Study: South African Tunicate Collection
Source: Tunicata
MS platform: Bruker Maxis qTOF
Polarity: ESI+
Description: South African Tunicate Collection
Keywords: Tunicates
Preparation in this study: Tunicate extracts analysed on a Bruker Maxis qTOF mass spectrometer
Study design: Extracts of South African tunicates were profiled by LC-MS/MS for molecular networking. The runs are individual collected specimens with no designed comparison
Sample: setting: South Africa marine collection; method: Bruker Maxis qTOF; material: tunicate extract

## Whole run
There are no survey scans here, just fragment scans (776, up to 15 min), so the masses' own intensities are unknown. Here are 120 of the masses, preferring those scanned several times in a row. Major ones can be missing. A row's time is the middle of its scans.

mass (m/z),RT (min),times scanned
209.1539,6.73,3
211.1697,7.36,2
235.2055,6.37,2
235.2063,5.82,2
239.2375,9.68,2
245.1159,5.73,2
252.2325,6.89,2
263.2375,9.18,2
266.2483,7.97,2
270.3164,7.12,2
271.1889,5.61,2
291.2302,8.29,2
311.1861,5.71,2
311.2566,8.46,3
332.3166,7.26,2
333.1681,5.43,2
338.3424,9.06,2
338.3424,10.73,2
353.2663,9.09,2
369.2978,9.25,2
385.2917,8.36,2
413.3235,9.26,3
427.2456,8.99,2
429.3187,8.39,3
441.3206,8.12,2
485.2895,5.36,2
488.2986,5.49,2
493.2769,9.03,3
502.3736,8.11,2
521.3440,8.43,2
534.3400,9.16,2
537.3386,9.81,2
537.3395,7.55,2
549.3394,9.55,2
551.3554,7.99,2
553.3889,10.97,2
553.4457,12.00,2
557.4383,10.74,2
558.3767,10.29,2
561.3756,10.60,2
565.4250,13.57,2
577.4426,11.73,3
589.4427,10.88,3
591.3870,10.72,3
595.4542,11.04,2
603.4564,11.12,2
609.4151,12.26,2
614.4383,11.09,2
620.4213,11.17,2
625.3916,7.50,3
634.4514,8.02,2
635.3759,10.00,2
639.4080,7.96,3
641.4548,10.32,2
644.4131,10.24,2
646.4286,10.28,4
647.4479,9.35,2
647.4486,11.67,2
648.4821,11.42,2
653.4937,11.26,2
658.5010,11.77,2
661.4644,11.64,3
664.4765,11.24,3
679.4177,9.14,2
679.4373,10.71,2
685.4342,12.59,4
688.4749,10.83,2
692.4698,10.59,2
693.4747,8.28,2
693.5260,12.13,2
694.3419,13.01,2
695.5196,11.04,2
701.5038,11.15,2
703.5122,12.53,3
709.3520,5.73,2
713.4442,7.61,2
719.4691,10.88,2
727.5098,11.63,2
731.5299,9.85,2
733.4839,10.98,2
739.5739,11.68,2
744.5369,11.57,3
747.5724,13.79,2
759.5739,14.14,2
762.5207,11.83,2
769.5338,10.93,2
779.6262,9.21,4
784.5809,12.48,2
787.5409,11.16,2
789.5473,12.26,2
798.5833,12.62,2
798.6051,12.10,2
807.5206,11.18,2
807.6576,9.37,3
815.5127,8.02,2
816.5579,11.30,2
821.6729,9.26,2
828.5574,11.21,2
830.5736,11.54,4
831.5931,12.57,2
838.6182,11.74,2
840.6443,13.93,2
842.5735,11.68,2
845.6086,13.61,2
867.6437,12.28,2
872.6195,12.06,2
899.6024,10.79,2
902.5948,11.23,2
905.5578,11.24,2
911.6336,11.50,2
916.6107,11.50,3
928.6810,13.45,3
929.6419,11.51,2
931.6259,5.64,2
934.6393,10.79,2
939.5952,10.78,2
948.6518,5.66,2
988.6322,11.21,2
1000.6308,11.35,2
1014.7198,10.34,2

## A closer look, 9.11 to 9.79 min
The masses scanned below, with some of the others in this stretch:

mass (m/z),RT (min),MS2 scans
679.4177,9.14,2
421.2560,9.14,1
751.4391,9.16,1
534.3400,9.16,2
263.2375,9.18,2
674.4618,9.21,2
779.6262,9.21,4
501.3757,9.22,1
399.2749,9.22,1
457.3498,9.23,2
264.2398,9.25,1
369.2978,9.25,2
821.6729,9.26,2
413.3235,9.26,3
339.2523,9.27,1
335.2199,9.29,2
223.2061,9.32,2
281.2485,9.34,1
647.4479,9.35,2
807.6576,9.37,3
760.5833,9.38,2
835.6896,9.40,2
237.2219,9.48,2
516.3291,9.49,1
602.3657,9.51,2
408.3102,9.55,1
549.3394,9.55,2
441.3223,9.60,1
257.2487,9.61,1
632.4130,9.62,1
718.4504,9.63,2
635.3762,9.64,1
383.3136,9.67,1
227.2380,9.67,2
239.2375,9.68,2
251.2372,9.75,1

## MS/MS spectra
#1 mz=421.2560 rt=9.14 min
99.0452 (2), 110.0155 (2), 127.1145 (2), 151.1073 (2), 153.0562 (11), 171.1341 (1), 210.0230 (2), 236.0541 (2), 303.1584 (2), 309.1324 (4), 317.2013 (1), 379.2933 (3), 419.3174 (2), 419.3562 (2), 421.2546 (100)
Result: Small ions: 151.1073 C5H15N2O3+, 99.0452 C5H7O2+.

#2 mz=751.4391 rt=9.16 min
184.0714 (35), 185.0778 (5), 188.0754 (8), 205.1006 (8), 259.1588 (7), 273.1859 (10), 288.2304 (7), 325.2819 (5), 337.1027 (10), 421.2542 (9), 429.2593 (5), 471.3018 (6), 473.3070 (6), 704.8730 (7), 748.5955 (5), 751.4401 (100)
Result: Unassigned.

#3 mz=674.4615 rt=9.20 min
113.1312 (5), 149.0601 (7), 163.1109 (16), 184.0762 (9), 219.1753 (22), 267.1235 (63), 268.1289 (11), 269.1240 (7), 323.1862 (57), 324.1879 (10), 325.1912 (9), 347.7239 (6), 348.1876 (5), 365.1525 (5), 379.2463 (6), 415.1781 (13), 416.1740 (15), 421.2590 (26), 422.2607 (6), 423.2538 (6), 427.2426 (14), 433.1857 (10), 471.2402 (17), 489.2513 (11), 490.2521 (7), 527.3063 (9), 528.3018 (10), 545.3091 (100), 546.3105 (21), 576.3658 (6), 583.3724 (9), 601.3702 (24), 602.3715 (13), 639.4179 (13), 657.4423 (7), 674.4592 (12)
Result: Tentatively CC(C)(C)c1cc(CCC(=O)OCC(CO)(CO)COC(=O)CCc2cc(C(C)(C)C)c(O)c(C(C)(C)C)c2)cc(C(C)(C)C)c1O (C39H60O8, [M+NH4]+). Class: Benzene and substituted derivatives.
Ranked candidates for C39H60O8 [M+NH4]+: 0.70 CC(C)(C)c1cc(CCC(=O)OCC(CO)(CO)COC(=O)CCc2cc(C(C)(C)C)c(O)c(C(C)(C)C)c2)cc(C(C)(C)C)c1O; 0.30 something else
Peak formulas, by exact mass: 149.0601 C9H9O2+; 163.1109 C11H15O+; 184.0762 C12H10NO+; 219.1753 C15H23O+; 267.1235 C14H19O5+; 269.1240 C10H21O8+; 323.1862 C18H27O5+; 365.1525 C26H21O2+; 379.2463 C22H35O5+; 421.2590 C24H37O6+; 433.1857 C23H29O8+; 489.2513 C27H37O8+; 545.3091 C31H45O8+; 601.3702 C35H53O8+; 602.3715 C34H52NO8+; 657.4423 C39H61O8+; 674.4592 precursor

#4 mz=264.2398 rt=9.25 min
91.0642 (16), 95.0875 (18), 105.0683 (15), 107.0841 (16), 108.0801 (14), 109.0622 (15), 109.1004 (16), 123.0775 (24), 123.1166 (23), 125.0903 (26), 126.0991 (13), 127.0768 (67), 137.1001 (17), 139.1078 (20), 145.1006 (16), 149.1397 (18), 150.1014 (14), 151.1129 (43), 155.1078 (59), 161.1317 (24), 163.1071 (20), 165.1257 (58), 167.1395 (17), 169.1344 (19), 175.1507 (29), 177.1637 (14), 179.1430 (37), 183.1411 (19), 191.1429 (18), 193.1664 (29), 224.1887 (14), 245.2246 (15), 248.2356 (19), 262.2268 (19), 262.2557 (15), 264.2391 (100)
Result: Small ions: 149.1397 C5H17N4O+.

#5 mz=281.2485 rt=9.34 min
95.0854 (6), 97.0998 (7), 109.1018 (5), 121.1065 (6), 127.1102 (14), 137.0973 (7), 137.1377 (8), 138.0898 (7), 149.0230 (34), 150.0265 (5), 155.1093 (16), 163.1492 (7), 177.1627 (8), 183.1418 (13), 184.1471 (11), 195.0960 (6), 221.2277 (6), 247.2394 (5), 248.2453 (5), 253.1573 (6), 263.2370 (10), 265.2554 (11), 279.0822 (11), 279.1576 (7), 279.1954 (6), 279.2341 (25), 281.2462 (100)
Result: Likely formula C18H32O2 ([M+H]+, ion C18H33O2+).

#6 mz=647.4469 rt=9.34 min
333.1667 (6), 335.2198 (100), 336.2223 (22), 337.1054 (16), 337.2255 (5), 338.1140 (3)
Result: Ion formula C36H64NaO8+; adduct and structure open.

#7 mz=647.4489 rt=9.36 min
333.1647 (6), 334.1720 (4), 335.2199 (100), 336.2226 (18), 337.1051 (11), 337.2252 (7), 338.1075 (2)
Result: Ion formula C36H64NaO8+; adduct and structure open.

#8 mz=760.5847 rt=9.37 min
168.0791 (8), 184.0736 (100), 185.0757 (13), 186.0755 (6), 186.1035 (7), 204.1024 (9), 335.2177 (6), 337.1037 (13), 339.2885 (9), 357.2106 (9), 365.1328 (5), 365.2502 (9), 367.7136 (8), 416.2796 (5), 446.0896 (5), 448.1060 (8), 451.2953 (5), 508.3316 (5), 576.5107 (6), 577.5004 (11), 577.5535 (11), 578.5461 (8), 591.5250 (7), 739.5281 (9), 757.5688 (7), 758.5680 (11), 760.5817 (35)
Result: Lipid: PC 34:1 (C42H82NO8P, [M+H]+). Sum composition; the individual chains are not resolved.
Peak formulas, by exact mass: 168.0791 C5H15NO3P+; 184.0736 C5H15NO4P+; 204.1024 C12H14NO2+; 339.2885 C21H39O3+; 365.2502 C25H33O2+; 577.5535 C38H73O3+; 760.5817 precursor

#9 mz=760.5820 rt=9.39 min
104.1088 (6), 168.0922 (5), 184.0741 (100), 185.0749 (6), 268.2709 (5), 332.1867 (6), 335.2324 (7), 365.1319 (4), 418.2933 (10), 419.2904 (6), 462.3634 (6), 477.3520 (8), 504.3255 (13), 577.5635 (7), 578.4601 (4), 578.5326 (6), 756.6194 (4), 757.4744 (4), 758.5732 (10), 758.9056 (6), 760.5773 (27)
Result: [M+H]+ of PC 34:1, C42H82NO8P (rule-based lipid annotation). Sum composition; the individual chains are not resolved.
Peak formulas, by exact mass: 184.0741 C5H15NO4P+; 332.1867 C19H26NO4+; 335.2324 C17H36O4P+; 419.2904 C22H44O5P+

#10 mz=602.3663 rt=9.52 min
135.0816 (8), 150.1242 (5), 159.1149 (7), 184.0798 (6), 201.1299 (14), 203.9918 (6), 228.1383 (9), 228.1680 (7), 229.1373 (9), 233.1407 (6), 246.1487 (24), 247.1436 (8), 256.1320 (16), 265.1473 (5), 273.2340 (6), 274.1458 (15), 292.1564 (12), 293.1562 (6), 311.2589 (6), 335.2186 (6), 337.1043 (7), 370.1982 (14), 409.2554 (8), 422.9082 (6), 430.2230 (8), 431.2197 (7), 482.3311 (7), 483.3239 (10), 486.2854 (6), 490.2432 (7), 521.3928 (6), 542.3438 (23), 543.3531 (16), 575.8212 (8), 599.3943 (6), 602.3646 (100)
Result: Precursor loses C2H4O2 to 542.3438. Small ions: 135.0816 C9H11O+.

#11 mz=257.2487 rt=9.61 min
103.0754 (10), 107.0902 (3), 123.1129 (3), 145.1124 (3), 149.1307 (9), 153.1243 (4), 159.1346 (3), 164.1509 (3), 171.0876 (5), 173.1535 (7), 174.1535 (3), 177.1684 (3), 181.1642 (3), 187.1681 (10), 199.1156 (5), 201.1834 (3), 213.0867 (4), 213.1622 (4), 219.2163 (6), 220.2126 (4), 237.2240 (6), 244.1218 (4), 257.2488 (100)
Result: Likely formula C16H32O2 ([M+H]+, ion C16H33O2+).

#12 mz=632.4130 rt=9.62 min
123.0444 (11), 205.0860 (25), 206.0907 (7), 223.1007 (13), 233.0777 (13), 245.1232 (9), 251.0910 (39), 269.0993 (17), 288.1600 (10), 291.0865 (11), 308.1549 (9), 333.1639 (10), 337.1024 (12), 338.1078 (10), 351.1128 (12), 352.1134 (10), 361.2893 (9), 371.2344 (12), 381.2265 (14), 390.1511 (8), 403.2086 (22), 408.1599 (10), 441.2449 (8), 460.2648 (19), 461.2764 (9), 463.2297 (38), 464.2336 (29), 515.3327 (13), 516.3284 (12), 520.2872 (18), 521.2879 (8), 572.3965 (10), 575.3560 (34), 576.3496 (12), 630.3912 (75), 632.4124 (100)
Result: Precursor loses C4H8 to 576.3496, C2H4O2 to 572.3965.

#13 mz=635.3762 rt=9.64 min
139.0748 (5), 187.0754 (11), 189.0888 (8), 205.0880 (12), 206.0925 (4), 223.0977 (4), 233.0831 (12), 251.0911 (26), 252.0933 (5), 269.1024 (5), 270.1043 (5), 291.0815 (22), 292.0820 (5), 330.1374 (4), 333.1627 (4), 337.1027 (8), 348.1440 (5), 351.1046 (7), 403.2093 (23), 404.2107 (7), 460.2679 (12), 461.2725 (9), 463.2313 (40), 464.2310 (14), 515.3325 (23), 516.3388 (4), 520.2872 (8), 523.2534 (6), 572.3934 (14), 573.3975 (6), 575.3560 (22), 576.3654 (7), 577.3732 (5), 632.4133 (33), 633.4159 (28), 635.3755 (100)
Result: Likely formula C33H56O10 ([M+Na]+, ion C33H56NaO10+).
Peak formulas, by exact mass: 139.0748 C8H11O2+; 187.0754 C12H11O2+; 189.0888 C10H14NaO2+; 205.0880 C12H13O3+; 223.0977 C12H15O4+; 233.0831 C13H13O4+; 269.1024 C13H17O6+; 351.1046 C15H20NaO8+; 403.2093 C21H32NaO6+; 463.2313 C23H36NaO8+; 515.3325 C29H48NaO6+; 523.2534 C25H40NaO10+; 575.3560 C31H52NaO8+; 635.3755 precursor

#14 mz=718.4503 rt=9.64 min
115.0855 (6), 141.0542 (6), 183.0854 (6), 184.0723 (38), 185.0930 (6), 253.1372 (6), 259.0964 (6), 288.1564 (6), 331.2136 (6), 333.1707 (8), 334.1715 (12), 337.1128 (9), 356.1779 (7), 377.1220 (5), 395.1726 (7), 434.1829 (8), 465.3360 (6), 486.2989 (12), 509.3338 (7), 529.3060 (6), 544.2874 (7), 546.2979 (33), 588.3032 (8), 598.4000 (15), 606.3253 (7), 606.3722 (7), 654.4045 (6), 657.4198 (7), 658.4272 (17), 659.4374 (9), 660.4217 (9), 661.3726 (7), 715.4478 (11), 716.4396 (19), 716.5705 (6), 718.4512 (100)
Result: Precursor loses C2H4O2 to 658.4272. Small ions: 115.0855 C5H11N2O+.

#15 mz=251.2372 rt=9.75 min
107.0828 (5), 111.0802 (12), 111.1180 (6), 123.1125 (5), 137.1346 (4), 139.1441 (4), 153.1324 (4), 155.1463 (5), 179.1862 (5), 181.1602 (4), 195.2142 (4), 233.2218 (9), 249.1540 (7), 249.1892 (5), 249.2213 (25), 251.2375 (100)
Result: Tentative composition C17H31O+.

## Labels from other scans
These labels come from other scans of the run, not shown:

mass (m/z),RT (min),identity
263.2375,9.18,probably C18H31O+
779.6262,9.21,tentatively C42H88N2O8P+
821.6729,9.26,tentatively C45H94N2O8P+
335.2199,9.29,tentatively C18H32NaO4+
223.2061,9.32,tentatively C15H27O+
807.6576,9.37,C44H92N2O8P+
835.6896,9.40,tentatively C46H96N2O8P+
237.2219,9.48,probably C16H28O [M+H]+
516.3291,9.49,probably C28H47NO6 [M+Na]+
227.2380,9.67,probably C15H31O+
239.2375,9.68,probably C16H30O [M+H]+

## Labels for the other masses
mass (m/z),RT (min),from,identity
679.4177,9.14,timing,"probably [M+Na]+ of the molecule that gives 674.4618 (C39H60O8), usually a lab contaminant"
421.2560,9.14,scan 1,unlabelled
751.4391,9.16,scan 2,unlabelled
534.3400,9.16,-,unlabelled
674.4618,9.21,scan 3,"tentatively CC(C)(C)c1cc(CCC(=O)OCC(CO)(CO)COC(=O)CCc2cc(C(C)(C)C)c(O)c(C(C)(C)C)c2)cc(C(C)(C)C)c1O, C39H60O8 [M+NH4]+, usually a lab contaminant"
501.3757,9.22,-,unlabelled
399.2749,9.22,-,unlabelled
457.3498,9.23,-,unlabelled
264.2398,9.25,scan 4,unlabelled
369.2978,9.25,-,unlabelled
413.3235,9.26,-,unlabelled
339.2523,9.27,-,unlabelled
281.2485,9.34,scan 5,probably C18H32O2 [M+H]+
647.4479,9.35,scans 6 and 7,C36H64NaO8+
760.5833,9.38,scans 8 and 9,"PC 34:1, C42H82NO8P [M+H]+"
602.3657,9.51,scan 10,unlabelled
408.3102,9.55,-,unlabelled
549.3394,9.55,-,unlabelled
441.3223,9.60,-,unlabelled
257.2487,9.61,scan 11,probably C16H32O2 [M+H]+
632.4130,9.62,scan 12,unlabelled
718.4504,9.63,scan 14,unlabelled
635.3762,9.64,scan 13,probably C33H56O10 [M+Na]+
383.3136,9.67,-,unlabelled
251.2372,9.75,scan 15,tentatively C17H31O+

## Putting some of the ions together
- At 9.21 min, 2 masses probably come from one molecule, tentatively CC(C)(C)c1cc(CCC(=O)OCC(CO)(CO)COC(=O)CCc2cc(C(C)(C)C)c(O)c(C(C)(C)C)c2)cc(C(C)(C)C)c1O (C39H60O8), usually a lab contaminant: 674.4618 [M+NH4]+ and 679.4177 [M+Na]+.